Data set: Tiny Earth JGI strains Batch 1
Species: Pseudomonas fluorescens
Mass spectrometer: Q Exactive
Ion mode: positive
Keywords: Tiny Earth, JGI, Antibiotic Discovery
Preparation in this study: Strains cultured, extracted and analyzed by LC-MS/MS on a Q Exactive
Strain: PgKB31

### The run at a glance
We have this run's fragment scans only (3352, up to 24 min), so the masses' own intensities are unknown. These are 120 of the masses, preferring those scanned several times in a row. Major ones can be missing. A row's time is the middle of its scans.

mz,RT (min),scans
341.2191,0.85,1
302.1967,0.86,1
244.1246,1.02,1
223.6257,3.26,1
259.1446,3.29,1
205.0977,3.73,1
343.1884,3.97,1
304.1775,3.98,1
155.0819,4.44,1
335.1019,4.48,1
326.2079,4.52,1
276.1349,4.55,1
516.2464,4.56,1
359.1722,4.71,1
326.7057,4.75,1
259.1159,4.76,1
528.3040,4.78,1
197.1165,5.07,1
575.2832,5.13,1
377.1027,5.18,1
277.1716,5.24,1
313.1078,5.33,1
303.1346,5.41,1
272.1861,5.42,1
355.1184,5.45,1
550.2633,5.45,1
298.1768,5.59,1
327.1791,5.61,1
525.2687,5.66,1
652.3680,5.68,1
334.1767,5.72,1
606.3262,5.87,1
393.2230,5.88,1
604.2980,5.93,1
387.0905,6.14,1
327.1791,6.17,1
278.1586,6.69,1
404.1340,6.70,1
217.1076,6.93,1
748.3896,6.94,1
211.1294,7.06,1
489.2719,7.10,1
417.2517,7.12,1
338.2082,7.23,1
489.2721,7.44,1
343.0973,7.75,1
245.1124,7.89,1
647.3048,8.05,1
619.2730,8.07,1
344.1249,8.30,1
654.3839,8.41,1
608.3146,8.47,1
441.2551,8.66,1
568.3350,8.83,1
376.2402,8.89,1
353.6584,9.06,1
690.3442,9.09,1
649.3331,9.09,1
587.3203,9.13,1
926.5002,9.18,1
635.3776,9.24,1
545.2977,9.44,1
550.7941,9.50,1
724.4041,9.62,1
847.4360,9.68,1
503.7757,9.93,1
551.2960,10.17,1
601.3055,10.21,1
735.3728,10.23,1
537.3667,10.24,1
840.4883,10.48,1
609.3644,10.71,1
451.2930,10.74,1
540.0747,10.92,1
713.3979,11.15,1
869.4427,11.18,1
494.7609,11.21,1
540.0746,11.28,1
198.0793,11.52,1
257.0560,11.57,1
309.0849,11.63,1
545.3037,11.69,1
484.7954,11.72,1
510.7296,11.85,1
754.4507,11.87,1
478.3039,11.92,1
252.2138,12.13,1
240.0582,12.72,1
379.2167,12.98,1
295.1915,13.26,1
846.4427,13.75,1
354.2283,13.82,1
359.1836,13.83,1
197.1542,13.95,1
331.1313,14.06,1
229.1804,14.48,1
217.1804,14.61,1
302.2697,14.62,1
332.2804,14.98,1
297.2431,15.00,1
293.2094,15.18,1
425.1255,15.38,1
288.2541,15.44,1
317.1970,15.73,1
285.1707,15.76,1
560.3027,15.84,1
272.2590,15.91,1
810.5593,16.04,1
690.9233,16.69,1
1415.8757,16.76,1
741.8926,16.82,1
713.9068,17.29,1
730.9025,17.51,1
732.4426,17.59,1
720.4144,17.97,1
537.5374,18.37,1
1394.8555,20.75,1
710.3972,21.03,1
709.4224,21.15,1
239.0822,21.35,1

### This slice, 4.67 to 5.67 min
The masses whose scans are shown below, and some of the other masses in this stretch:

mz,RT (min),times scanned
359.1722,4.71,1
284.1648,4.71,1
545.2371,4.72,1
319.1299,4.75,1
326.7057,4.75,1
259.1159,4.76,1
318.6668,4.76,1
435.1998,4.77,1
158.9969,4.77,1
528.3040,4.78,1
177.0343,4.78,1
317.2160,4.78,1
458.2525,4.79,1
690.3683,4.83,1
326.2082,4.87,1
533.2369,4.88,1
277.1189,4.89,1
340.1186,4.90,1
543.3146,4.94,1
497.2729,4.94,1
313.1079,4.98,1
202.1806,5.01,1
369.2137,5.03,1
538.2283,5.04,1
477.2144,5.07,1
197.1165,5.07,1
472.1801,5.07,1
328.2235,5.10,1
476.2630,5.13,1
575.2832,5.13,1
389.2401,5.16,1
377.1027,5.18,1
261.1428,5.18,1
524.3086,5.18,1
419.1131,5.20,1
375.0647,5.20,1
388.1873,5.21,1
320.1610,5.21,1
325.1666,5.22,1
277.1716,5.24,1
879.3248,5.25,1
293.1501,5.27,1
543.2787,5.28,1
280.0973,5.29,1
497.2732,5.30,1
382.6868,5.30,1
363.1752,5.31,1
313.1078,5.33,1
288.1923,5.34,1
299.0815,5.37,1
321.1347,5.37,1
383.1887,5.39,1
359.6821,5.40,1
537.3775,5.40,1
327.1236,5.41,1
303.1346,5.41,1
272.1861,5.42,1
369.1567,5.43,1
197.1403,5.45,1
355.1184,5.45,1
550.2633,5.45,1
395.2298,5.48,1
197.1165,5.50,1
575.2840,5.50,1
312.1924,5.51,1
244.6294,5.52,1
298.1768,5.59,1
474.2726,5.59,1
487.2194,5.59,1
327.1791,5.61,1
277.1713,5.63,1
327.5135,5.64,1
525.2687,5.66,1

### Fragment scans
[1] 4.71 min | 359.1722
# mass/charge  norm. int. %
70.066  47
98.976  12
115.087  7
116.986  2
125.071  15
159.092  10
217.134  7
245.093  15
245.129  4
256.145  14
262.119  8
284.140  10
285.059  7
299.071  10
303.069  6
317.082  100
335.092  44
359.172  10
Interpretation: The ion is C18H23N4O4+. Some main peaks are unassigned, so the spectrum may be mixed.

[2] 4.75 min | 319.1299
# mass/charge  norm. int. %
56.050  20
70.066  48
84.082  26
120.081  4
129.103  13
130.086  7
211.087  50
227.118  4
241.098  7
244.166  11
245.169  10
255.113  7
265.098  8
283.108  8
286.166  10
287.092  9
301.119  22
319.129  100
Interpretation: Best ion formula, uncertain: C16H19N2O5+.
Structure candidates for C16H18N2O5 [M+H]+, most likely first: 1-(1H-benzo[f]benzimidazol-2-yl)pentane-1,2,3,4,5-pentol, OCC(O)C(O)C(O)C(O)c1nc2cc3ccccc3cc2[nH]1 (0.10) | 1-(9H-pyrido[3,4-b]indol-1-yl)pentane-1,2,3,4,5-pentol, OCC(O)C(O)C(O)C(O)c1nccc2c1[nH]c1ccccc12 (in silico) (0.07) | 1-(1H-perimidin-2-yl)pentane-1,2,3,4,5-pentol, OCC(O)C(O)C(O)C(O)C1=Nc2cccc3cccc(c23)N1 (0.05) | other (0.78)
Peaks: 56.050: C3H6N+ | 70.066: C4H8N+ | 84.082: C5H10N+ | 120.081: C8H10N+ | 129.103: C6H13N2O+ | 130.086: C6H12NO2+ | 211.087: C13H11N2O+ | 227.118: C14H15N2O+ loss of C2H4O4 | 241.098: C14H13N2O2+ loss of C2H6O3 | 255.113: C15H15N2O2+ loss of CH2O2 + H2O | 265.098: C16H13N2O2+ loss of 3 H2O | 301.119: C16H17N2O4+ loss of H2O | 319.129: precursor

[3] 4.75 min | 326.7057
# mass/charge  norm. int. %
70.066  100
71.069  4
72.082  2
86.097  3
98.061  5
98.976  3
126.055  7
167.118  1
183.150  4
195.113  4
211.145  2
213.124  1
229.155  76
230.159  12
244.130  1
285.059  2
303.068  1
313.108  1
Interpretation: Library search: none. Formula: undetermined. Low-mass fragments fit 126.055 C6H8NO2+, 98.061 C5H8NO+.

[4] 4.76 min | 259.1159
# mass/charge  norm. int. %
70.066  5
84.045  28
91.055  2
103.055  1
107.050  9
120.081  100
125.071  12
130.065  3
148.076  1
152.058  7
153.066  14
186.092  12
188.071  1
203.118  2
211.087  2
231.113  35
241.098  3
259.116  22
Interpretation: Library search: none. Formula: undetermined. Low-mass fragments fit 153.066 C7H9N2O2+, 125.071 C6H9N2O+, 120.081 C8H10N+, 107.050 C7H7O+, 84.045 C4H6NO+. Possible markers: 120.081 (phenylalanine immonium), 84.045 (glutamate or glutamine fragment).

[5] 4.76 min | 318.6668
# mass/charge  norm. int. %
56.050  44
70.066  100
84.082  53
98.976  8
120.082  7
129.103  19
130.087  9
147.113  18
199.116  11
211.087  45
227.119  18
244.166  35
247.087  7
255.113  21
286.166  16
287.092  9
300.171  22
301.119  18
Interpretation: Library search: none. Formula: undetermined. Low-mass fragments fit 84.082 C5H10N+. Possible markers: 84.082 (lysine or pipecolate immonium).

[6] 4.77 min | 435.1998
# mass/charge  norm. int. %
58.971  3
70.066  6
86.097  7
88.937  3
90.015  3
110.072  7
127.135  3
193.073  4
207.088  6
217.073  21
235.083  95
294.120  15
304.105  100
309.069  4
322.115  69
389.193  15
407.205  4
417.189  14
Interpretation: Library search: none. Formula candidates: C19H27N6O6+ 0.65. The first would be C19H26N6O6 as [M+H]+. Assuming C19H27N6O6+: fragment formulas: 417.189 C19H25N6O5+, 322.115 C13H16N5O5+, 304.105 C13H14N5O4+, 294.120 C12H16N5O4+, 235.083 C10H11N4O3+, 217.073 C10H9N4O2+, 207.088 C9H11N4O2+, 110.072 C5H8N3+, 86.097 C5H12N+, 70.066 C4H8N+. Precursor loses H2O to 417.189.

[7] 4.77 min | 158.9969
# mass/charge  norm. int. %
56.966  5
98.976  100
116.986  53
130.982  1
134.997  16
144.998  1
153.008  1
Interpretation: Reads as inorganic or metal-containing ion.

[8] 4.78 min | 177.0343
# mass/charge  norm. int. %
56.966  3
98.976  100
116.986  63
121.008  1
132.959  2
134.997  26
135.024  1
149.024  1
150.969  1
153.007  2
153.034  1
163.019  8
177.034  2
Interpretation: Likely calcium adduct ion: CaC7H9N2O+.

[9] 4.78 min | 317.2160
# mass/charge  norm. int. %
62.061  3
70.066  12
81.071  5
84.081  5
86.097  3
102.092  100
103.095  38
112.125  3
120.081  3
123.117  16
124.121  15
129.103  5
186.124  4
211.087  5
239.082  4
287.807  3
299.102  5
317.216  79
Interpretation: Likely formula C16H29NO5 ([M+H]+, ion C16H30NO5+). What was isolated is the M+1 isotope of that ion.

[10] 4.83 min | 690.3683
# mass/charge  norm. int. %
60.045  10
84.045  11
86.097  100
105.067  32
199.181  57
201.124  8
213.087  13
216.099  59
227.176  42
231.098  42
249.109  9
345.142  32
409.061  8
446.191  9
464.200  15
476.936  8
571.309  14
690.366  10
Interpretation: Likely formula C29H51N7O12 ([M+H]+, ion C29H52N7O12+).
Peaks: 60.045: C2H6NO+ | 84.045: C4H6NO+ | 86.097: C5H12N+ | 105.067: C3H9N2O2+ | 199.181: C11H23N2O+ | 201.124: C9H17N2O3+ | 213.087: C9H13N2O4+ | 216.099: C8H14N3O4+ | 227.176: C12H23N2O2+ | 231.098: C9H15N2O5+ | 249.109: C9H17N2O6+ | 345.142: C13H21N4O7+ | 409.061: C10H13N6O12+ | 464.200: C17H30N5O10+ | 690.366: precursor

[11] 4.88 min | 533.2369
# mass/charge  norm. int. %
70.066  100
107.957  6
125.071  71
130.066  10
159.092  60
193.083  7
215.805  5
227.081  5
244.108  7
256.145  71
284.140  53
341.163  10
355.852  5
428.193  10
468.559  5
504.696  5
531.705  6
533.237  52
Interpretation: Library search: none. Formula: undetermined. Low-mass fragments fit 159.092 C10H11N2+, 130.066 C9H8N+, 125.071 C6H9N2O+. Possible markers: 159.092 (tryptophan immonium).

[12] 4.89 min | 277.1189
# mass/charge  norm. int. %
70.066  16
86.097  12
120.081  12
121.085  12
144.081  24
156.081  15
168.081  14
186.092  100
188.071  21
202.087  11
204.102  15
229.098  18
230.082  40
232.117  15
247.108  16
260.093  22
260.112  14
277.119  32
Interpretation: Likely formula C14H16N2O4 ([M+H]+, ion C14H17N2O4+).
Peaks: 70.066: C4H8N+ | 86.097: C5H12N+ | 120.081: C8H10N+ | 144.081: C10H10N+ | 156.081: C11H10N+ | 168.081: C12H10N+ | 186.092: C12H12NO+ loss of C2H5NO3 | 188.071: C11H10NO2+ loss of C3H7NO2 | 202.087: C12H12NO2+ loss of C2H5NO2 | 204.102: C12H14NO2+ loss of C2H3NO2 | 229.098: C13H13N2O2+ loss of CH4O2 | 230.082: C13H12NO3+ loss of CH5NO | 247.108: C13H15N2O3+ loss of CH2O | 260.093: C14H14NO4+ loss of NH3 | 277.119: precursor

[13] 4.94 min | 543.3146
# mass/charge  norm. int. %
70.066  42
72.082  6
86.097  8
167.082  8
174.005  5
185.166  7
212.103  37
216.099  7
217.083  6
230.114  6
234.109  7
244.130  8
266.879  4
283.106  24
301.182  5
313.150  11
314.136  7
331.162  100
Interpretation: Likely formula C24H42N6O8 ([M+H]+, ion C24H43N6O8+). Class: Polypeptides.
Peaks: 70.066: C4H8N+ | 72.082: C4H10N+ | 86.097: C5H12N+ | 167.082: C8H11N2O2+ | 185.166: C10H21N2O+ | 212.103: C9H14N3O3+ | 216.099: C8H14N3O4+ | 217.083: C8H13N2O5+ | 230.114: C9H16N3O4+ | 234.109: C8H16N3O5+ | 244.130: C10H18N3O4+ | 314.136: C13H20N3O6+ | 331.162: C13H23N4O6+

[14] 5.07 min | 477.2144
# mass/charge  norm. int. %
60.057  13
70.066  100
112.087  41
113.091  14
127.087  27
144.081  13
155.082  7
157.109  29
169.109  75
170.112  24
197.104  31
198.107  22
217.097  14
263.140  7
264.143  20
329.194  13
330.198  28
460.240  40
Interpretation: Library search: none. Formula: undetermined. Low-mass fragments fit 169.109 C7H13N4O+, 157.109 C6H13N4O+, 155.082 C7H11N2O2+, 144.081 C10H10N+, 127.087 C6H11N2O+, 112.087 C5H10N3+.

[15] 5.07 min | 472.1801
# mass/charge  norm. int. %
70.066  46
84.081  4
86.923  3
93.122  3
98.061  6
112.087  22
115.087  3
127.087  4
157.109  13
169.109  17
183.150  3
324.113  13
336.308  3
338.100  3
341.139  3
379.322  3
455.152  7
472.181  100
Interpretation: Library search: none. Formula: undetermined. Low-mass fragments fit 169.109 C7H13N4O+, 157.109 C6H13N4O+, 127.087 C6H11N2O+, 115.087 C5H11N2O+, 112.087 C5H10N3+, 98.061 C5H8NO+, 84.081 C5H10N+.

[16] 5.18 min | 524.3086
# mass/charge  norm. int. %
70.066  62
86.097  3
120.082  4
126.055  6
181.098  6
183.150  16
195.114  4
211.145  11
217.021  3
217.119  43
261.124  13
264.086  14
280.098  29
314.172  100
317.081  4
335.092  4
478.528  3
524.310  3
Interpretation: Likely formula C25H41N5O7 ([M+H]+, ion C25H42N5O7+). Class: Polypeptides. A better scan would help confirm this.
Structure candidates for C25H41N5O7 [M+H]+, most likely first: CCC(C)C(NC(=O)C1CCCN1)C(=O)N1CCCC1C(=O)N1CCCC1C(=O)NC(C(=O)O)C(C)O (in silico) (0.11) | other (0.89)
Peaks: 70.066: C4H8N+ | 126.055: C6H8NO2+ | 181.098: C9H13N2O2+ | 183.150: C10H19N2O+ | 195.114: C10H15N2O2+ | 211.145: C11H19N2O2+ | 217.119: C9H17N2O4+ | 261.124: C14H17N2O3+ | 264.086: C11H12N4O4+• | 280.098: C17H14NO3+ | 314.172: C14H24N3O5+ | 524.310: precursor

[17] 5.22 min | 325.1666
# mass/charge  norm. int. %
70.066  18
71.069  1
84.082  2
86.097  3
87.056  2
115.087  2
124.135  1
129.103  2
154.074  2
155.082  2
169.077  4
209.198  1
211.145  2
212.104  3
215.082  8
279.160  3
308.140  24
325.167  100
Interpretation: The ion is C18H21N4O2+.
Peaks: 70.066: C4H8N+ | 84.082: C5H10N+ | 86.097: C5H12N+ | 87.056: C3H7N2O+ | 115.087: C5H11N2O+ | 129.103: C6H13N2O+ | 155.082: C7H11N2O2+ | 169.077: C11H9N2+ | 215.082: C12H11N2O2+ | 308.140: C18H18N3O2+ loss of NH3 | 325.167: precursor

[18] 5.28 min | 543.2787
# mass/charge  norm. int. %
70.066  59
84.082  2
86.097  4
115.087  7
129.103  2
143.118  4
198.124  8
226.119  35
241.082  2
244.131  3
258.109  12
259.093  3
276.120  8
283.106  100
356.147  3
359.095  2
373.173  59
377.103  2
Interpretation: Likely formula C23H38N6O9 ([M+H]+, ion C23H39N6O9+).
Structure candidates for C23H38N6O9 [M+H]+, most likely first: CCC(C)C(NC(=O)CN)C(=O)N1CCCC1C(=O)NC(CCC(N)=O)C(=O)NC(CCC(=O)O)C(=O)O (in silico) (0.10) | CC(C)CC(NC(=O)CN)C(=O)N1CCCC1C(=O)NC(CCC(N)=O)C(=O)NC(CCC(=O)O)C(=O)O (in silico) (0.07) | other (0.83)
Peaks: 70.066: C4H8N+ | 115.087: C5H11N2O+ | 143.118: C7H15N2O+ | 198.124: C9H16N3O2+ | 226.119: C10H16N3O3+ | 258.109: C10H16N3O5+ | 276.120: C10H18N3O6+ | 283.106: C13H17NO6+• | 373.173: C15H25N4O7+

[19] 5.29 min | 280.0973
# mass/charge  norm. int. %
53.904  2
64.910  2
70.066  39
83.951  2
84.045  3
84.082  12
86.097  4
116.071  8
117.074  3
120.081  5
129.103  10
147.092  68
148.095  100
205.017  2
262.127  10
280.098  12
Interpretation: Best ion formula, uncertain: C17H14NO3+. May be an in-source fragment. Some main peaks are unassigned, so the spectrum may be mixed.

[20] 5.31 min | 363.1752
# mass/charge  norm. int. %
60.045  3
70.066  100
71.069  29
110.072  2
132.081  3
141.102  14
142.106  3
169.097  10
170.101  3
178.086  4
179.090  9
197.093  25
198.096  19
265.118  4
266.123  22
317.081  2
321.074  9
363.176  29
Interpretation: Best ion formula, uncertain: C18H24N3O5+. What was isolated is the M+1 isotope of that ion.

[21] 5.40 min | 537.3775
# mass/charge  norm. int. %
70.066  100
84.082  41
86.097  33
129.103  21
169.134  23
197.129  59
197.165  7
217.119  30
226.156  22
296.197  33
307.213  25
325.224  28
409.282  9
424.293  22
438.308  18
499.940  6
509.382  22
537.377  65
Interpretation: Best ion formula, uncertain: C27H49N6O5+.
Peaks: 70.066: C4H8N+ | 84.082: C5H10N+ | 86.097: C5H12N+ | 129.103: C6H13N2O+ | 169.134: C9H17N2O+ | 197.129: C10H17N2O2+ | 197.165: C11H21N2O+ | 217.119: C9H17N2O4+ | 226.156: C11H20N3O2+ | 296.197: C15H26N3O3+ | 307.213: C16H27N4O2+ | 325.224: C16H29N4O3+ | 409.282: C21H37N4O4+ | 424.293: C21H38N5O4+ | 509.382: C26H49N6O4+ loss of CO | 537.377: precursor

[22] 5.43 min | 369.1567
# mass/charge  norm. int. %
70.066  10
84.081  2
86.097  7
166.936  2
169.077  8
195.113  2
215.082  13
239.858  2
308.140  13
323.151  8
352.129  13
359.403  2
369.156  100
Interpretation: The ion is C19H21N4O4+.
Peaks: 70.066: C4H8N+ | 84.081: C5H10N+ | 86.097: C5H12N+ | 169.077: C11H9N2+ | 195.113: C10H15N2O2+ | 215.082: C12H11N2O2+ | 308.140: C18H18N3O2+ loss of CH3NO2 | 323.151: C18H19N4O2+ loss of CH2O2 | 369.156: precursor

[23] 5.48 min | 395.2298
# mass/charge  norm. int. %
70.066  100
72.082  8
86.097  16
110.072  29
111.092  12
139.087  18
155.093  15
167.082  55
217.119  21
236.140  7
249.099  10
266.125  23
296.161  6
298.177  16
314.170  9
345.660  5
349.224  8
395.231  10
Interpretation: Likely formula C19H30N4O5 ([M+H]+, ion C19H31N4O5+).
Peaks: 70.066: C4H8N+ | 72.082: C4H10N+ | 86.097: C5H12N+ | 110.072: C5H8N3+ | 111.092: C6H11N2+ | 139.087: C7H11N2O+ | 155.093: C6H11N4O+ | 167.082: C8H11N2O2+ | 217.119: C9H17N2O4+ | 236.140: C12H18N3O2+ | 249.099: C11H13N4O3+ | 296.161: C14H22N3O4+ loss of C5H9NO | 298.177: C14H24N3O4+ loss of C5H7NO | 349.224: C18H29N4O3+ loss of CH2O2 | 395.231: precursor

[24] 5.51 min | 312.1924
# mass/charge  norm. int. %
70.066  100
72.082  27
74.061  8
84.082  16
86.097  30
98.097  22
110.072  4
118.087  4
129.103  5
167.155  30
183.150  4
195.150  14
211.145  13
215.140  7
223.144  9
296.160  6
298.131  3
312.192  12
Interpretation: Likely formula C15H25N3O4 ([M+H]+, ion C15H26N3O4+).
Peaks: 70.066: C4H8N+ | 72.082: C4H10N+ | 74.061: C3H8NO+ | 84.082: C5H10N+ | 86.097: C5H12N+ | 98.097: C6H12N+ | 118.087: C5H12NO2+ | 129.103: C6H13N2O+ | 167.155: C10H19N2+ | 183.150: C10H19N2O+ | 195.150: C11H19N2O+ | 211.145: C11H19N2O2+ | 215.140: C10H19N2O3+ loss of C5H7NO | 223.144: C12H19N2O2+ loss of C3H7NO2 | 312.192: precursor

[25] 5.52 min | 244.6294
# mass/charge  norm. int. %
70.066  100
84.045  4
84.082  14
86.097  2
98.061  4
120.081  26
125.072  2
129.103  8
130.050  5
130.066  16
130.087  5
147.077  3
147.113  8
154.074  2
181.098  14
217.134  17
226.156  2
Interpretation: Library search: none. Formula: undetermined.

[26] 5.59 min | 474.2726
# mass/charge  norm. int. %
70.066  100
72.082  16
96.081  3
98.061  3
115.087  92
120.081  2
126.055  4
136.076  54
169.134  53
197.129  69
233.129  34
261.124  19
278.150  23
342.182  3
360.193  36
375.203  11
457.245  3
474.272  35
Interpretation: Likely formula C24H35N5O5 ([M+H]+, ion C24H36N5O5+).
Structure candidates for C24H35N5O5 [M+H]+, most likely first: CC(C)C(N)C(=O)N1CCCC1C(=O)NC(Cc1ccc(O)cc1)C(=O)N1CCCC1C(N)=O (in silico) (0.06) | CC(C)C(NC(=O)C1CCCN1C(=O)C(N)Cc1ccc(O)cc1)C(=O)N1CCCC1C(N)=O (0.04) | other (0.90)
Peaks: 70.066: C4H8N+ | 72.082: C4H10N+ | 115.087: C5H11N2O+ | 136.076: C8H10NO+ | 169.134: C9H17N2O+ | 197.129: C10H17N2O2+ | 233.129: C13H17N2O2+ | 261.124: C14H17N2O3+ | 278.150: C14H20N3O3+ | 360.193: C19H26N3O4+ | 375.203: C19H27N4O4+ loss of C5H9NO | 474.272: precursor

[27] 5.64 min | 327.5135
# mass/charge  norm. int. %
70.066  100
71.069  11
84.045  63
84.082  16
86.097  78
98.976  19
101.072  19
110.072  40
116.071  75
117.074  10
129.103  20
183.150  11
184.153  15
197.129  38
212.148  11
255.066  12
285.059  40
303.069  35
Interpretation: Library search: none. Formula: undetermined. Low-mass fragments fit 116.071 C5H10NO2+, 110.072 C5H8N3+, 101.072 C4H9N2O+, 86.097 C5H12N+, 84.082 C5H10N+, 84.045 C4H6NO+. Possible markers: 110.072 (histidine immonium), 86.097 (leucine or isoleucine immonium), 84.082 (lysine or pipecolate immonium).

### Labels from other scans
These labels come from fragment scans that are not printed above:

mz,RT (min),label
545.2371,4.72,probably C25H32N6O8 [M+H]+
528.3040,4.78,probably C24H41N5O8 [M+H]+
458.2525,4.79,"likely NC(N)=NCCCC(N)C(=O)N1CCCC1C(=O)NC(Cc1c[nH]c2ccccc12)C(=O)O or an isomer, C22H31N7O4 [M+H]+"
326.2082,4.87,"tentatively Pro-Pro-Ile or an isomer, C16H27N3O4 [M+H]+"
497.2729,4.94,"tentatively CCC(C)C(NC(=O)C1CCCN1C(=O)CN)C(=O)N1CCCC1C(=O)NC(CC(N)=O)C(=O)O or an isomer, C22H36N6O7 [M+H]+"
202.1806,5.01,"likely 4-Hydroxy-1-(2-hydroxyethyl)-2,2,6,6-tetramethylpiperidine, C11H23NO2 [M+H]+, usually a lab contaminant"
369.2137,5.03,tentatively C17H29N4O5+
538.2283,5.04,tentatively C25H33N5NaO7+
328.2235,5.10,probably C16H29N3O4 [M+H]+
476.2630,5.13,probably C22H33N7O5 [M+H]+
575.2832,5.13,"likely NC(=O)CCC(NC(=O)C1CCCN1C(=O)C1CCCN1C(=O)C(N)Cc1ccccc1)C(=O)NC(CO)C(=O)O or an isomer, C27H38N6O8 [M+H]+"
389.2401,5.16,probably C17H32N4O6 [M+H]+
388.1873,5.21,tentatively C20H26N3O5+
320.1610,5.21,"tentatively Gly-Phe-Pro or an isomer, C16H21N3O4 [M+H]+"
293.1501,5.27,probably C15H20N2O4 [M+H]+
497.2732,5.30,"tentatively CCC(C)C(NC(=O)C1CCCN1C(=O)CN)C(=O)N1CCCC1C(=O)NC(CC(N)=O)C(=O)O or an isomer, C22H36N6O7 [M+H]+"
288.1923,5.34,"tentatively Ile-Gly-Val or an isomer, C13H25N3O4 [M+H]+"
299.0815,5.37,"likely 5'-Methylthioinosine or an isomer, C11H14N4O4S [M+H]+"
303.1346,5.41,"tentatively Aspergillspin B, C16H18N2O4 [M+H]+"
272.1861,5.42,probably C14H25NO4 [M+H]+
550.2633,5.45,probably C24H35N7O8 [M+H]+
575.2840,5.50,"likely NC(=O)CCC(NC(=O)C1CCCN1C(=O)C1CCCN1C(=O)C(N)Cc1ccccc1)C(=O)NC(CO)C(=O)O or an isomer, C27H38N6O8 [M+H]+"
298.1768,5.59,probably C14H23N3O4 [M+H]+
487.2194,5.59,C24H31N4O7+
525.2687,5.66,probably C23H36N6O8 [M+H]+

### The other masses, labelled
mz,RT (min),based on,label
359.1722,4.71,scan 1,probably C18H23N4O4+ (the spectrum may be mixed)
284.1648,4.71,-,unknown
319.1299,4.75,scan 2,tentatively C16H19N2O5+
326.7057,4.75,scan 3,unknown
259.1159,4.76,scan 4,unknown
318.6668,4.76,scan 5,unknown
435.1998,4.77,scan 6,unknown
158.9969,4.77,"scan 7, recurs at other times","probably an inorganic or metal-containing ion (perhaps background, or a peak's tail)"
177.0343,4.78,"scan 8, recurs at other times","probably a calcium adduct ion (perhaps background, or a peak's tail)"
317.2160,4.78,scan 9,perhaps an isotope peak of C16H30NO5+
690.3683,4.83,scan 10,probably C29H51N7O12 [M+H]+
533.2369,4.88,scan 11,unknown
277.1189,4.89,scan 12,probably C14H16N2O4 [M+H]+
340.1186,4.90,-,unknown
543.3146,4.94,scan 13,probably C24H42N6O8 [M+H]+
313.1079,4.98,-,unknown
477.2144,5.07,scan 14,unknown
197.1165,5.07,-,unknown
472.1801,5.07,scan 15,unknown
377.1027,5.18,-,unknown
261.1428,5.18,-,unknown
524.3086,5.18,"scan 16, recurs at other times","probably C25H41N5O7 [M+H]+ (perhaps background, or a peak's tail)"
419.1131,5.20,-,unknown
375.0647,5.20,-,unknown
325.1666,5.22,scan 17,C18H21N4O2+
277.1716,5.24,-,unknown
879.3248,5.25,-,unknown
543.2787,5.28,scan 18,probably C23H38N6O9 [M+H]+
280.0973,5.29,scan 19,tentatively C17H14NO3+ (the spectrum may be mixed)
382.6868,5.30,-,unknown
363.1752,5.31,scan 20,perhaps an isotope peak of C18H24N3O5+
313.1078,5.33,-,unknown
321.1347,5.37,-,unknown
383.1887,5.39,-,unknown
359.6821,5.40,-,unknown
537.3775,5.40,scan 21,tentatively C27H49N6O5+
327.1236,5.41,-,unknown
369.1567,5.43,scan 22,C19H21N4O4+
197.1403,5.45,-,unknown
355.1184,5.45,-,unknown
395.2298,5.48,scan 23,probably C19H30N4O5 [M+H]+
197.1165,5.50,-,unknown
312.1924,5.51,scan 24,probably C15H25N3O4 [M+H]+
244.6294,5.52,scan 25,unknown
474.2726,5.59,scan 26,probably C24H35N5O5 [M+H]+
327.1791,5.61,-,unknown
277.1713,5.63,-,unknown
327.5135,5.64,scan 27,unknown